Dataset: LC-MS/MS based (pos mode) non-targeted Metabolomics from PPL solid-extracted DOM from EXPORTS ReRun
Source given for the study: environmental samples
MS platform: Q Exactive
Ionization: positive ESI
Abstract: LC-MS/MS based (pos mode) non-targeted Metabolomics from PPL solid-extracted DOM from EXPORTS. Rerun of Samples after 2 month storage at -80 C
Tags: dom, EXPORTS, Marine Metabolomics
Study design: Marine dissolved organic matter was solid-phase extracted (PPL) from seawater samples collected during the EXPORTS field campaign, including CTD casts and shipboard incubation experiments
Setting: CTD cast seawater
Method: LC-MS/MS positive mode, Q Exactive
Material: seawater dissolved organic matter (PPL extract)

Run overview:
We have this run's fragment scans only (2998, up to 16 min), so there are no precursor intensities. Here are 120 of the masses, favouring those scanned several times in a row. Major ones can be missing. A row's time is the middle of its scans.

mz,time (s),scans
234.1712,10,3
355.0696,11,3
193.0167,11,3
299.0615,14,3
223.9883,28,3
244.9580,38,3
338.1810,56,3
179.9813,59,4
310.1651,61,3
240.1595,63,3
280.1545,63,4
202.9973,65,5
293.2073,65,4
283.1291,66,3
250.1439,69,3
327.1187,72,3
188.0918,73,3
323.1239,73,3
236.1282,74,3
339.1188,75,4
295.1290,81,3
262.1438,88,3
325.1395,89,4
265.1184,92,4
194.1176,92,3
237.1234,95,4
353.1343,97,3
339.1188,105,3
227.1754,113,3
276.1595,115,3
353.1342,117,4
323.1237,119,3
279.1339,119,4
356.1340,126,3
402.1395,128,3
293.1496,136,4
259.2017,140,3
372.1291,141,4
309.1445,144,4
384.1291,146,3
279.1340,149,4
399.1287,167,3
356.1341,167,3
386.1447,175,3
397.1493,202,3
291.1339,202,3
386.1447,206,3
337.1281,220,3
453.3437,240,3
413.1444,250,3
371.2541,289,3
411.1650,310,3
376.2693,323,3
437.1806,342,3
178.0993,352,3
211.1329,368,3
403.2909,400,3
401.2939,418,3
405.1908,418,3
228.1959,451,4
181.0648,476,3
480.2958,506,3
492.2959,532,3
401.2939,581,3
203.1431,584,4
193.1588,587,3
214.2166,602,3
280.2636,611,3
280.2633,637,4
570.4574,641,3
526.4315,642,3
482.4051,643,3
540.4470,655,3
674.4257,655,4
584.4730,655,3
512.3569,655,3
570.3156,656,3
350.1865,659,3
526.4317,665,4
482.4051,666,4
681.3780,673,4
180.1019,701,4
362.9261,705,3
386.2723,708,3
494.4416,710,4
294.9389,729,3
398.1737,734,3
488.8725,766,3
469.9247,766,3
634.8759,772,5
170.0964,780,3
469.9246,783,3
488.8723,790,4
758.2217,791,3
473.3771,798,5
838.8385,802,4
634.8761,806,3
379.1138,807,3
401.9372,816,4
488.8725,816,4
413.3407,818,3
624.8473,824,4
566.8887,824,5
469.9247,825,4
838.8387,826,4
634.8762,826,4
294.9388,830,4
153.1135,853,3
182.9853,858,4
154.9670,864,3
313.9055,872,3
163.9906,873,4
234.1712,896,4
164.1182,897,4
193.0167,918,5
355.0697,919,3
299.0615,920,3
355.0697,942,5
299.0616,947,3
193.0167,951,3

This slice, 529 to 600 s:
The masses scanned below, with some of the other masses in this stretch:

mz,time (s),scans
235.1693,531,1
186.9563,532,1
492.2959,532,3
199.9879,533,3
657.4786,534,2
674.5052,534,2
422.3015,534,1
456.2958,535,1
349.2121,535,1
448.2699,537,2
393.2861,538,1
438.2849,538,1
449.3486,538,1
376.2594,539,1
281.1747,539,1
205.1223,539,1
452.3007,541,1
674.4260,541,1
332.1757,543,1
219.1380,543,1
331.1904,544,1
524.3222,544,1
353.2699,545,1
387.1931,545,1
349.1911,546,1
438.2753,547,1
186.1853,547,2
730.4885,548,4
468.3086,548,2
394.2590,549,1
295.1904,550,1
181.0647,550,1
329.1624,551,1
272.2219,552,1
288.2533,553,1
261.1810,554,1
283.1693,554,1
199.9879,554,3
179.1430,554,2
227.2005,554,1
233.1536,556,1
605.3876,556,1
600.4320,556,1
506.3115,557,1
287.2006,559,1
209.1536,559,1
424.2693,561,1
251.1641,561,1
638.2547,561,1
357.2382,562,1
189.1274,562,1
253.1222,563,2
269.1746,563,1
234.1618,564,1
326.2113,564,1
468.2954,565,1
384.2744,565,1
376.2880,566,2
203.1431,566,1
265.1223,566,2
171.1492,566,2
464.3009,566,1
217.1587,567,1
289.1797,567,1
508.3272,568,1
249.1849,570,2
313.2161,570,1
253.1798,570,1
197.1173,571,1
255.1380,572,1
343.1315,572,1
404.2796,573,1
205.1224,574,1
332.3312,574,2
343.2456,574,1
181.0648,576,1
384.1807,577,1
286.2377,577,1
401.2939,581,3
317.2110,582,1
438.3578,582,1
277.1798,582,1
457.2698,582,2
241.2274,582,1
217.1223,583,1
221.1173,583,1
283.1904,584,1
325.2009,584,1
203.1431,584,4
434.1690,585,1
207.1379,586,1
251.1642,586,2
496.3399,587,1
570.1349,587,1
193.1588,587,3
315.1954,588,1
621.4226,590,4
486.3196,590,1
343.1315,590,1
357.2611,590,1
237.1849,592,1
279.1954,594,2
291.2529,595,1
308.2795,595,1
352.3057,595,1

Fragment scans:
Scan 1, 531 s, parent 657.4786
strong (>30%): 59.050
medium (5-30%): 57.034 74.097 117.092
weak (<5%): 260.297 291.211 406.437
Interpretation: PPG (11), CC(O)COC(C)COC(C)COC(C)COC(C)COC(C)COC(C)COC(C)COC(C)COC(C)COC(C)CO; C33H68O12, [M+H]+. No standard was run. Likely class: Organooxygen compounds.
Chance of each structure for C33H68O12 [M+H]+:
  PPG (11), CC(O)COC(C)COC(C)COC(C)COC(C)COC(C)COC(C)COC(C)COC(C)COC(C)COC(C)CO, p=0.96
  none of these, p=0.04
Fragment ions:
  117.092 C6H13O2+
  59.050 C3H7O+
  57.034 C3H5O+

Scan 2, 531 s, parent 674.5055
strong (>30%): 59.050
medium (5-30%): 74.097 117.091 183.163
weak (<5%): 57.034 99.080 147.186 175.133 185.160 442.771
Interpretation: Appears at about the same time as scan 1, and the two masses fit one molecule, C33H68O12, as [M+H]+ there and [M+NH4]+ here. The ion is then C33H72NO12+.
Fragment ions:
  117.091 C6H13O2+
  59.050 C3H7O+

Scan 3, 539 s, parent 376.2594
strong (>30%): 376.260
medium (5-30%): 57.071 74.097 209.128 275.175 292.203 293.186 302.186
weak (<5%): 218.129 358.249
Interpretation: Likely CC(C)(C)C(=O)Nc1cc(NC(=O)C(C)(C)C)cc(NC(=O)C(C)(C)C)c1 (C21H33N3O3, [M+H]+). Likely class: Benzene and substituted derivatives.
Chance of each structure for C21H33N3O3 [M+H]+:
  CC(C)(C)C(=O)Nc1cc(NC(=O)C(C)(C)C)cc(NC(=O)C(C)(C)C)c1, p=0.72
  none of these, p=0.28
Fragment ions:
  376.260 precursor
  358.249 C21H32N3O2+ (loss of H2O)
  293.186 C16H25N2O3+ (loss of C5H9N)
  292.203 C16H26N3O2+ (loss of C5H8O)
  218.129 C12H16N3O+
  209.128 C11H17N2O2+
  74.097 C4H12N+
  57.071 C4H9+

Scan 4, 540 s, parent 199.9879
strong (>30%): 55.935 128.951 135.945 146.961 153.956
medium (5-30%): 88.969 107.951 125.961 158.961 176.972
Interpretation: Likely inorganic or metal-containing ion.

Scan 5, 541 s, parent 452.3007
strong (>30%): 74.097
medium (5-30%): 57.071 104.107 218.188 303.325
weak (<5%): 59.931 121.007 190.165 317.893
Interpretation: Best ion formula, uncertain: C25H42NO6+. A better scan would help confirm this.
Fragment ions:
  104.107 C5H14NO+
  74.097 C4H12N+
  57.071 C4H9+

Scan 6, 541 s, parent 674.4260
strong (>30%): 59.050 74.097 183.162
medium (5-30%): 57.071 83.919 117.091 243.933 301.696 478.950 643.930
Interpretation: Fragments with one fitting formula: 117.091 C6H13O2+, 74.097 C4H12N+. No formula scored well. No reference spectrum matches.

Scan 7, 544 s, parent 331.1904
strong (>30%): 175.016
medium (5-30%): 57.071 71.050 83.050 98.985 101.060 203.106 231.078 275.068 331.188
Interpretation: Best ion formula, uncertain: C20H27O4+. Much of the strong signal is not assigned to this ion.

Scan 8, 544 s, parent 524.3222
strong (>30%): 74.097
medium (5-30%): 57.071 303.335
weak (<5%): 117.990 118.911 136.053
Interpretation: Formula candidates: C28H46NO8+ 0.54. Under C28H46NO8+: peaks explained: 74.097 C4H12N+, 57.071 C4H9+. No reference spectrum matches.

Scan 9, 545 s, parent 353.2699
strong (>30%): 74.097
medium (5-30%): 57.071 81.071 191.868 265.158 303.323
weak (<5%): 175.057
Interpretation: Fragments with one fitting formula: 81.071 C6H9+, 74.097 C4H12N+. Formula candidates: C22H33N4+ 0.49. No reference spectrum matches.

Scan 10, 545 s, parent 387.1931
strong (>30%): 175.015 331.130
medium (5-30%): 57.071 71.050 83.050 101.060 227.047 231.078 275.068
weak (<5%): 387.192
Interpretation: Best ion formula, uncertain: C21H27N2O5+.
Fragment ions:
  387.192 precursor
  331.130 C17H19N2O5+ (loss of C4H8)
  275.068 C13H11N2O5+
  231.078 C12H11N2O3+
  101.060 C5H9O2+
  83.050 C5H7O+
  71.050 C4H7O+
  57.071 C4H9+

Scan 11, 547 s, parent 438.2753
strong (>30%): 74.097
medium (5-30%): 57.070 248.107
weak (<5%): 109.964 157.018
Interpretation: Fragments with one fitting formula: 74.097 C4H12N+, 57.070 C4H9+. No formula scored well. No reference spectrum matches.

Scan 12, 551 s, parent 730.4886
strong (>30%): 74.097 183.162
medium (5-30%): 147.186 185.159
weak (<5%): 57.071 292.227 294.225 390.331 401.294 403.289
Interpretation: Fragments with one fitting formula: 74.097 C4H12N+. Formula candidates: C42H68NO9+ 0.69. If right, neutral C42H67NO9, [M+H]+. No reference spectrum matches.

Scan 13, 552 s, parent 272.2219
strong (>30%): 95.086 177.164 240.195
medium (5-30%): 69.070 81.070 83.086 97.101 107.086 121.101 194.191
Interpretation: Likely formula C15H29NO3 ([M+H]+, ion C15H30NO3+).
Fragment ions:
  194.191 C13H24N+ (loss of C2H6O3)
  177.164 C13H21+
  121.101 C9H13+
  107.086 C8H11+
  97.101 C7H13+
  95.086 C7H11+
  83.086 C6H11+
  81.070 C6H9+
  69.070 C5H9+

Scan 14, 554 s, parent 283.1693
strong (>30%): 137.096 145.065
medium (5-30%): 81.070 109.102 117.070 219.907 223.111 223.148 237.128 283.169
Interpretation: Likely formula C19H22O2 ([M+H]+, ion C19H23O2+).
Fragment ions:
  283.169 precursor
  237.128 C17H17O+ (loss of C2H6O)
  223.148 C17H19+ (loss of C2H4O2)
  145.065 C10H9O+
  137.096 C9H13O+
  117.070 C9H9+
  109.102 C8H13+
  81.070 C6H9+

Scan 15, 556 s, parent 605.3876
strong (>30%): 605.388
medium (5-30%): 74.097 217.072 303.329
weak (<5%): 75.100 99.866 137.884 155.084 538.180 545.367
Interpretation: Losses from the precursor: C2H4O2 to 545.367. Fragments with one fitting formula: 74.097 C4H12N+. No formula scored well. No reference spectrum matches.

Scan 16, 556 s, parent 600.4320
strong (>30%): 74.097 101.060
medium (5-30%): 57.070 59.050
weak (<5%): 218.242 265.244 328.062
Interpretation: Formula candidates: C29H62NO11+ 0.81. Under C29H62NO11+: fragment formulas: 101.060 C5H9O2+, 59.050 C3H7O+, 57.070 C4H9+. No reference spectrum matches.

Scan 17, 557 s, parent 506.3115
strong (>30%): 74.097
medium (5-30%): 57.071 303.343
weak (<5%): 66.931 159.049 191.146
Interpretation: Best ion formula, uncertain: C28H44NO7+. This ion alone may not settle the call.
Fragment ions:
  74.097 C4H12N+
  57.071 C4H9+

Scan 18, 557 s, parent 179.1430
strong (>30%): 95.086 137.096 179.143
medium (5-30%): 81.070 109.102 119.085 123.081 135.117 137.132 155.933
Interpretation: Likely formula C12H18O ([M+H]+, ion C12H19O+).
Fragment ions:
  179.143 precursor
  137.132 C10H17+ (loss of C2H2O)
  137.096 C9H13O+ (loss of C3H6)
  135.117 C10H15+ (loss of C2H4O)
  123.081 C8H11O+ (loss of C4H8)
  119.085 C9H11+ (loss of C3H8O)
  109.102 C8H13+ (loss of C4H6O)
  95.086 C7H11+ (loss of C5H8O)
  81.070 C6H9+ (loss of C6H10O)

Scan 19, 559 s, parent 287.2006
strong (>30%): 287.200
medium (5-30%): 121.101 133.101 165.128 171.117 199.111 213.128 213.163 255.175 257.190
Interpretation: Losses from the precursor: CH2O to 257.190, CH4O to 255.175. Fragments with one fitting formula: 165.128 C11H17O+, 121.101 C9H13+. No formula scored well. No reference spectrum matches.

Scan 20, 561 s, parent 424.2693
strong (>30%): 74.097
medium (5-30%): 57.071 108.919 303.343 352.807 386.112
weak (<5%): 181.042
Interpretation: Fragments with one fitting formula: 74.097 C4H12N+. Formula candidates: C23H38NO6+ 0.32. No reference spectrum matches.

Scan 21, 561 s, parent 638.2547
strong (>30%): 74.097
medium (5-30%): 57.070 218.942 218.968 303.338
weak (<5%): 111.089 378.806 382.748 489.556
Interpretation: Fragments with one fitting formula: 74.097 C4H12N+, 57.070 C4H9+. No formula scored well. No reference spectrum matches.

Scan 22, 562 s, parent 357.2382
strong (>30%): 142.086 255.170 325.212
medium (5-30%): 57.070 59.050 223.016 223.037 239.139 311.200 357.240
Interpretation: Likely formula C18H32N2O5 ([M+H]+, ion C18H33N2O5+).
Fragment ions:
  357.240 precursor
  325.212 C17H29N2O4+ (loss of CH4O)
  239.139 C12H19N2O3+
  142.086 C7H12NO2+
  59.050 C3H7O+
  57.070 C4H9+

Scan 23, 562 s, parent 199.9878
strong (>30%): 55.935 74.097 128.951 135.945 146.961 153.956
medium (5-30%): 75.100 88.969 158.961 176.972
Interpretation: Likely inorganic or metal-containing ion.

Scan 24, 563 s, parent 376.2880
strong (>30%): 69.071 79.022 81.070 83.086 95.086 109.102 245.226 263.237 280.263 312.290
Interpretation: Fragments with one fitting formula: 109.102 C8H13+, 95.086 C7H11+, 83.086 C6H11+, 81.070 C6H9+, 69.071 C5H9+. No formula scored well. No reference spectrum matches.

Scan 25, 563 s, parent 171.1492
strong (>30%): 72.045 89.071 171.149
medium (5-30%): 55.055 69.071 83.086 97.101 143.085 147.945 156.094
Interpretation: Likely formula C9H18N2O ([M+H]+, ion C9H19N2O+).
Chance of each structure for C9H18N2O [M+H]+:
  3-Cyclohexyl-1,1-dimethylurea, CN(C)C(=O)NC1CCCCC1, p=0.48
  none of these, p=0.52
Fragment ions:
  171.149 precursor
  97.101 C7H13+ (loss of C2H6N2O)
  89.071 C3H9N2O+ (loss of C6H10)
  83.086 C6H11+ (loss of C3H8N2O)
  72.045 C3H6NO+ (loss of C6H13N)
  69.071 C5H9+
  55.055 C4H7+

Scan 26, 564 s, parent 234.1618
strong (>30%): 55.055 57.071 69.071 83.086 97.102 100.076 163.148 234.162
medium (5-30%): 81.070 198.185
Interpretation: Best ion formula, uncertain: C12H25ClNO+.
Chance of each structure for C12H24ClNO [M+H]+:
  12-chlorododecanamide, NC(=O)CCCCCCCCCCCCl, p=0.37
  none of these, p=0.63
Fragment ions:
  234.162 precursor
  198.185 C12H24NO+ (loss of HCl)
  100.076 C5H10NO+
  97.102 C7H13+
  83.086 C6H11+
  81.070 C6H9+
  69.071 C5H9+
  57.071 C4H9+
  55.055 C4H7+

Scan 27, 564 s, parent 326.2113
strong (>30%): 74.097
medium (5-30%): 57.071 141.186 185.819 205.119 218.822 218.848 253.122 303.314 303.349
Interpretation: Formula candidates: C21H28NO2+ 0.51. If right, neutral C21H27NO2, [M+H]+. Under C21H28NO2+: assigned ions: 74.097 C4H12N+, 57.071 C4H9+. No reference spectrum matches.

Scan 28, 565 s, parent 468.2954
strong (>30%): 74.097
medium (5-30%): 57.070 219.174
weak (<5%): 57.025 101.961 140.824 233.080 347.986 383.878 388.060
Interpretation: Fragments with one fitting formula: 74.097 C4H12N+, 57.070 C4H9+. No formula scored well. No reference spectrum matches.

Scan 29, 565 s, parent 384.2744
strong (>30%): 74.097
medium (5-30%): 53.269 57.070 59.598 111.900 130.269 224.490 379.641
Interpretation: Composition C21H38NO5+; not identified further.
Fragment ions:
  74.097 C4H12N+
  57.070 C4H9+

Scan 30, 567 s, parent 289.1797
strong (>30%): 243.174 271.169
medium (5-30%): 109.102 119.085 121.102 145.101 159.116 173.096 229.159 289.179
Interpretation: Likely formula C18H24O3 ([M+H]+, ion C18H25O3+).

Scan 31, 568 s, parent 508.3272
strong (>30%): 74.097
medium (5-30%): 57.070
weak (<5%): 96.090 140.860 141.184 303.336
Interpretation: Best ion formula, uncertain: C28H46NO7+. This ion alone may not settle the call.
Fragment ions:
  74.097 C4H12N+
  57.070 C4H9+

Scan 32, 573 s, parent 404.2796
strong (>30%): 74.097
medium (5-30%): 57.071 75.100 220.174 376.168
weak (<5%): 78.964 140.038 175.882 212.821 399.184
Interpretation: Formula candidates: C24H38NO4+ 0.61. If right, neutral C24H37NO4, [M+H]+. Under C24H38NO4+: assigned product ions: 74.097 C4H12N+, 57.071 C4H9+. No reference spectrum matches.

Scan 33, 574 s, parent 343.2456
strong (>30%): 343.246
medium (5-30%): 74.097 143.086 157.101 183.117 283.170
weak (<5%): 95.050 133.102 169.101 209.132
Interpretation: Composition C17H36NaO5+; not identified further. This ion alone may not settle the call.

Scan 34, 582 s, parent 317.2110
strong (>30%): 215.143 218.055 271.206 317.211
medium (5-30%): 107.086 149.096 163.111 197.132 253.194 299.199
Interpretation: Composition C20H29O3+; not identified further.
Fragment ions:
  317.211 precursor
  271.206 C19H27O+ (loss of CH2O2)
  215.143 C15H19O+
  197.132 C15H17+
  107.086 C8H11+

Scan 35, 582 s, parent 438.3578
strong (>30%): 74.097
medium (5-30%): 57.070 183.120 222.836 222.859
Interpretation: Composition C26H48NO4+; not identified further.
Fragment ions:
  74.097 C4H12N+
  57.070 C4H9+

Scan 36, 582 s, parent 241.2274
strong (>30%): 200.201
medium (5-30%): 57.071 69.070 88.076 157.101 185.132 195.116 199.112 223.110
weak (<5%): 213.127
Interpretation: Composition C14H29N2O+; not identified further.
Fragment ions:
  200.201 C12H26NO+ (loss of C2H3N)
  88.076 C4H10NO+
  69.070 C5H9+
  57.071 C4H9+

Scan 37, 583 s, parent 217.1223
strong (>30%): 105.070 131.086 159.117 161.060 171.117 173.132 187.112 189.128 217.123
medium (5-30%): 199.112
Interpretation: Composition C14H17O2+; not identified further.
Fragment ions:
  217.123 precursor
  199.112 C14H15O+ (loss of H2O)
  189.128 C13H17O+ (loss of CO)
  187.112 C13H15O+ (loss of CH2O)
  173.132 C13H17+ (loss of CO2)
  171.117 C13H15+ (loss of CH2O2)
  161.060 C10H9O2+ (loss of C4H8)
  159.117 C12H15+ (loss of C2H2O2)
  131.086 C10H11+ (loss of C4H6O2)
  105.070 C8H9+

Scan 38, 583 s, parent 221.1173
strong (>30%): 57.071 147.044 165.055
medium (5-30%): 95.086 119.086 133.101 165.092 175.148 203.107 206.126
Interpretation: Likely formula C13H16O3 ([M+H]+, ion C13H17O3+). Likely class: Cinnamic acids and derivatives.
Chance of each structure for C13H16O3 [M+H]+:
  3-(3-tert-butyl-4-hydroxyphenyl)prop-2-enoic acid, CC(C)(C)c1cc(C=CC(=O)O)ccc1O, p=0.47
  3-(4-butoxyphenyl)prop-2-enoic acid, CCCCOc1ccc(C=CC(=O)O)cc1, p=0.06
  3-(5-tert-butyl-2-hydroxyphenyl)prop-2-enoic acid, CC(C)(C)c1ccc(O)c(C=CC(=O)O)c1, p=0.05
  3-[4-(2-methylpropoxy)phenyl]prop-2-enoic acid, CC(C)COc1ccc(C=CC(=O)O)cc1, p=0.04
  none of these, p=0.38
Fragment ions:
  203.107 C13H15O2+ (loss of H2O)
  165.092 C10H13O2+ (loss of C3H4O)
  165.055 C9H9O3+ (loss of C4H8)
  147.044 C9H7O2+ (loss of C4H10O)
  133.101 C10H13+ (loss of C3H4O3)
  119.086 C9H11+
  95.086 C7H11+
  57.071 C4H9+

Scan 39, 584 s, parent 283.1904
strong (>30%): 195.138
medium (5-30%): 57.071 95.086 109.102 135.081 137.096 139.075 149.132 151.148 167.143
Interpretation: Likely formula C16H26O4 ([M+H]+, ion C16H27O4+).
Fragment ions:
  195.138 C12H19O2+ (loss of C4H8O2)
  167.143 C11H19O+
  151.148 C11H19+
  149.132 C11H17+
  139.075 C8H11O2+
  137.096 C9H13O+
  135.081 C9H11O+
  109.102 C8H13+
  95.086 C7H11+
  57.071 C4H9+

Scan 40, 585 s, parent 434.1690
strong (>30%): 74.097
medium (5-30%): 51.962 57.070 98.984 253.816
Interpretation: Fragments with one fitting formula: 74.097 C4H12N+, 57.070 C4H9+. No formula scored well. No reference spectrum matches.

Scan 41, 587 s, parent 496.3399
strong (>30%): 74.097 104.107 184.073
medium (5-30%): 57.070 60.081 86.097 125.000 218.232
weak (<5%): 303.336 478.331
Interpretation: LPC 16:0, C24H50NO7P, [M+H]+; lysophosphatidylcholine by its class-specific fragments.
Fragment ions:
  478.331 C24H49NO6P+ (loss of H2O)
  184.073 C5H15NO4P+
  125.000 C2H6O4P+
  104.107 C5H14NO+
  86.097 C5H12N+
  74.097 C4H12N+
  60.081 C3H10N+
  57.070 C4H9+

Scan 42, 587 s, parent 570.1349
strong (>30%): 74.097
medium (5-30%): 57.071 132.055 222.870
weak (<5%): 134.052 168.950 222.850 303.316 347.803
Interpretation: Fragments with one fitting formula: 74.097 C4H12N+, 57.071 C4H9+. No formula scored well. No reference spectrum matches.

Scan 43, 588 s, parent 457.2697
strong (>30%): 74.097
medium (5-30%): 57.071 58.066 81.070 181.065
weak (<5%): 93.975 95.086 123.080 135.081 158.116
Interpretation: Formula candidates: C26H37N2O5+ 0.76. If right, neutral C26H36N2O5, [M+H]+. Under C26H37N2O5+: fragment formulas: 181.065 C13H9O+, 135.081 C9H11O+, 95.086 C7H11+, 81.070 C6H9+, 74.097 C4H12N+, 58.066 C3H8N+, 57.071 C4H9+. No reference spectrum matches.

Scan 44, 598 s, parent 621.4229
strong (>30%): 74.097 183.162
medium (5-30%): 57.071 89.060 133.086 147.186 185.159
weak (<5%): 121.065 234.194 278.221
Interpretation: Fragments with one fitting formula: 133.086 C6H13O3+, 89.060 C4H9O2+, 74.097 C4H12N+. No formula scored well. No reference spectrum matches.

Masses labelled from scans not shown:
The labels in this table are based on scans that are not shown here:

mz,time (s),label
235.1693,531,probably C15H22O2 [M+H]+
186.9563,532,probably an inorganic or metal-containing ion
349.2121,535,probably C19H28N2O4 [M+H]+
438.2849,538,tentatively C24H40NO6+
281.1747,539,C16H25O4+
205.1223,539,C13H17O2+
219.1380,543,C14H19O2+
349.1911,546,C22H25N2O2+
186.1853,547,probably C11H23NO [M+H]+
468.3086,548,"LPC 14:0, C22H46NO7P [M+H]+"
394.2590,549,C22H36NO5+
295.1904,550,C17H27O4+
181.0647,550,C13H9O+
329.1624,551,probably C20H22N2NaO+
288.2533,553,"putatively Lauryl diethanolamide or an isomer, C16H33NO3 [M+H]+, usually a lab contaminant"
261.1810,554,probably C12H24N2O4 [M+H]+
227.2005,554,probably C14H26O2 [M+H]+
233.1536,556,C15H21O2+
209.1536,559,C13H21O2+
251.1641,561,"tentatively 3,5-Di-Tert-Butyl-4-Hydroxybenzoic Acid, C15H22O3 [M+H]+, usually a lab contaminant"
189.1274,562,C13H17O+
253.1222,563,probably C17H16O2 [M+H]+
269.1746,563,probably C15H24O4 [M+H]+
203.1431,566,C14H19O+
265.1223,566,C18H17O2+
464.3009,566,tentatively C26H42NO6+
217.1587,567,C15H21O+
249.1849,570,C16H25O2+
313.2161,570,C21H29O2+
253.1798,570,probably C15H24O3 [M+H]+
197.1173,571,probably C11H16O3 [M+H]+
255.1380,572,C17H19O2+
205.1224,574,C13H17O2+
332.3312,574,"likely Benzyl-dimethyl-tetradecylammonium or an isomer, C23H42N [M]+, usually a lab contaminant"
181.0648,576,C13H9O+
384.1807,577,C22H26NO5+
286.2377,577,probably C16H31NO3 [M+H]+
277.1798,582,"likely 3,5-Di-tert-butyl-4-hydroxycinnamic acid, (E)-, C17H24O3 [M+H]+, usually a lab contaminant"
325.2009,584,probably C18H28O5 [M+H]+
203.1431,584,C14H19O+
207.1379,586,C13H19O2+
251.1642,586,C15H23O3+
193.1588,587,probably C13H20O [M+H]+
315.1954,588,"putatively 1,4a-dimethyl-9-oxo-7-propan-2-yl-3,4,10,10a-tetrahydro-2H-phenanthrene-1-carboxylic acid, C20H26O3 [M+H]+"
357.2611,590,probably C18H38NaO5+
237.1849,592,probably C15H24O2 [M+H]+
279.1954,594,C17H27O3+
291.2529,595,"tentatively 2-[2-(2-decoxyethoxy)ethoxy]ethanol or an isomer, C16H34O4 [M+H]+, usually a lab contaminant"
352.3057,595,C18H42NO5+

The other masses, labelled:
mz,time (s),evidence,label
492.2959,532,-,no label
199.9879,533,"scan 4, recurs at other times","probably an inorganic or metal-containing ion (perhaps background, or a peak's tail)"
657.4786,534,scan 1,"PPG (11), C33H68O12 [M+H]+, usually a lab contaminant"
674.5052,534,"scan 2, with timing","probably [M+NH4]+ of the molecule that gives 657.4786 (PPG (11)), usually a lab contaminant"
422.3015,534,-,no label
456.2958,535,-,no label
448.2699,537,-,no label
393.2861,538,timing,"probably [M+NH4]+ of the molecule that gives 376.2594 (C21H33N3O3), usually a lab contaminant"
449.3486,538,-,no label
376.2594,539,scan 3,"likely CC(C)(C)C(=O)Nc1cc(NC(=O)C(C)(C)C)cc(NC(=O)C(C)(C)C)c1, C21H33N3O3 [M+H]+, usually a lab contaminant"
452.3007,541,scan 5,tentatively C25H42NO6+
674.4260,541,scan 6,no label
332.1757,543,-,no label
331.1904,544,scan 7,tentatively C20H27O4+ (the spectrum may be mixed)
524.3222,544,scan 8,no label
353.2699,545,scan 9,no label
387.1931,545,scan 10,tentatively C21H27N2O5+
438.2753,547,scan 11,no label
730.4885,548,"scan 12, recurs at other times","no label (perhaps background, or a peak's tail)"
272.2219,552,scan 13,probably C15H29NO3 [M+H]+
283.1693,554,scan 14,probably C19H22O2 [M+H]+
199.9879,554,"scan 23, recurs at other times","probably an inorganic or metal-containing ion (perhaps background, or a peak's tail)"
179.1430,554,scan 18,probably C12H18O [M+H]+
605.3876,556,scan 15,no label
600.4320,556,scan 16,no label
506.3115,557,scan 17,tentatively C28H44NO7+
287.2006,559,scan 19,no label
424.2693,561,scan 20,no label
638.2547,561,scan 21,no label
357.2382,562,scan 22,probably C18H32N2O5 [M+H]+
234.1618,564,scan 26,tentatively C12H25ClNO+
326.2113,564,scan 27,no label
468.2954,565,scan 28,no label
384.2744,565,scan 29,C21H38NO5+
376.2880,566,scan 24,no label
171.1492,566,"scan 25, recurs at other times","probably C9H18N2O [M+H]+ (perhaps background, or a peak's tail)"
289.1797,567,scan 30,probably C18H24O3 [M+H]+
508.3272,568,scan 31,tentatively C28H46NO7+
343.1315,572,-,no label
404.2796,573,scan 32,no label
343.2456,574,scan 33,probably C17H36NaO5+
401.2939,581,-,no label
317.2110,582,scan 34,C20H29O3+
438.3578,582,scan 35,C26H48NO4+
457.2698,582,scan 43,no label
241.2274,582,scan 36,C14H29N2O+
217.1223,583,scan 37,C14H17O2+
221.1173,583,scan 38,probably C13H16O3 [M+H]+
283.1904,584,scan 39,probably C16H26O4 [M+H]+
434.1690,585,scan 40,no label
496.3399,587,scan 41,"LPC 16:0, C24H50NO7P [M+H]+"
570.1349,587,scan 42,no label
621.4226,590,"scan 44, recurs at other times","no label (perhaps background, or a peak's tail)"
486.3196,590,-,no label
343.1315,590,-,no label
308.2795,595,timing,"probably [M+NH4]+ of the molecule that gives 291.2529 (tentatively 2-[2-(2-decoxyethoxy)ethoxy]ethanol or an isomer), usually a lab contaminant"

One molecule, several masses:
- At 534 s, 2 masses probably come from one molecule, PPG (11) (C33H68O12), usually a lab contaminant: 657.4786 [M+H]+ and 674.5052 [M+NH4]+.
- At 539 s, 2 masses probably come from one molecule, likely CC(C)(C)C(=O)Nc1cc(NC(=O)C(C)(C)C)cc(NC(=O)C(C)(C)C)c1 (C21H33N3O3), usually a lab contaminant: 376.2594 [M+H]+ and 393.2861 [M+NH4]+.
- At 595 s, 2 masses probably come from one molecule, tentatively 2-[2-(2-decoxyethoxy)ethoxy]ethanol or an isomer (C16H34O4), usually a lab contaminant: 291.2529 [M+H]+ and 308.2795 [M+NH4]+.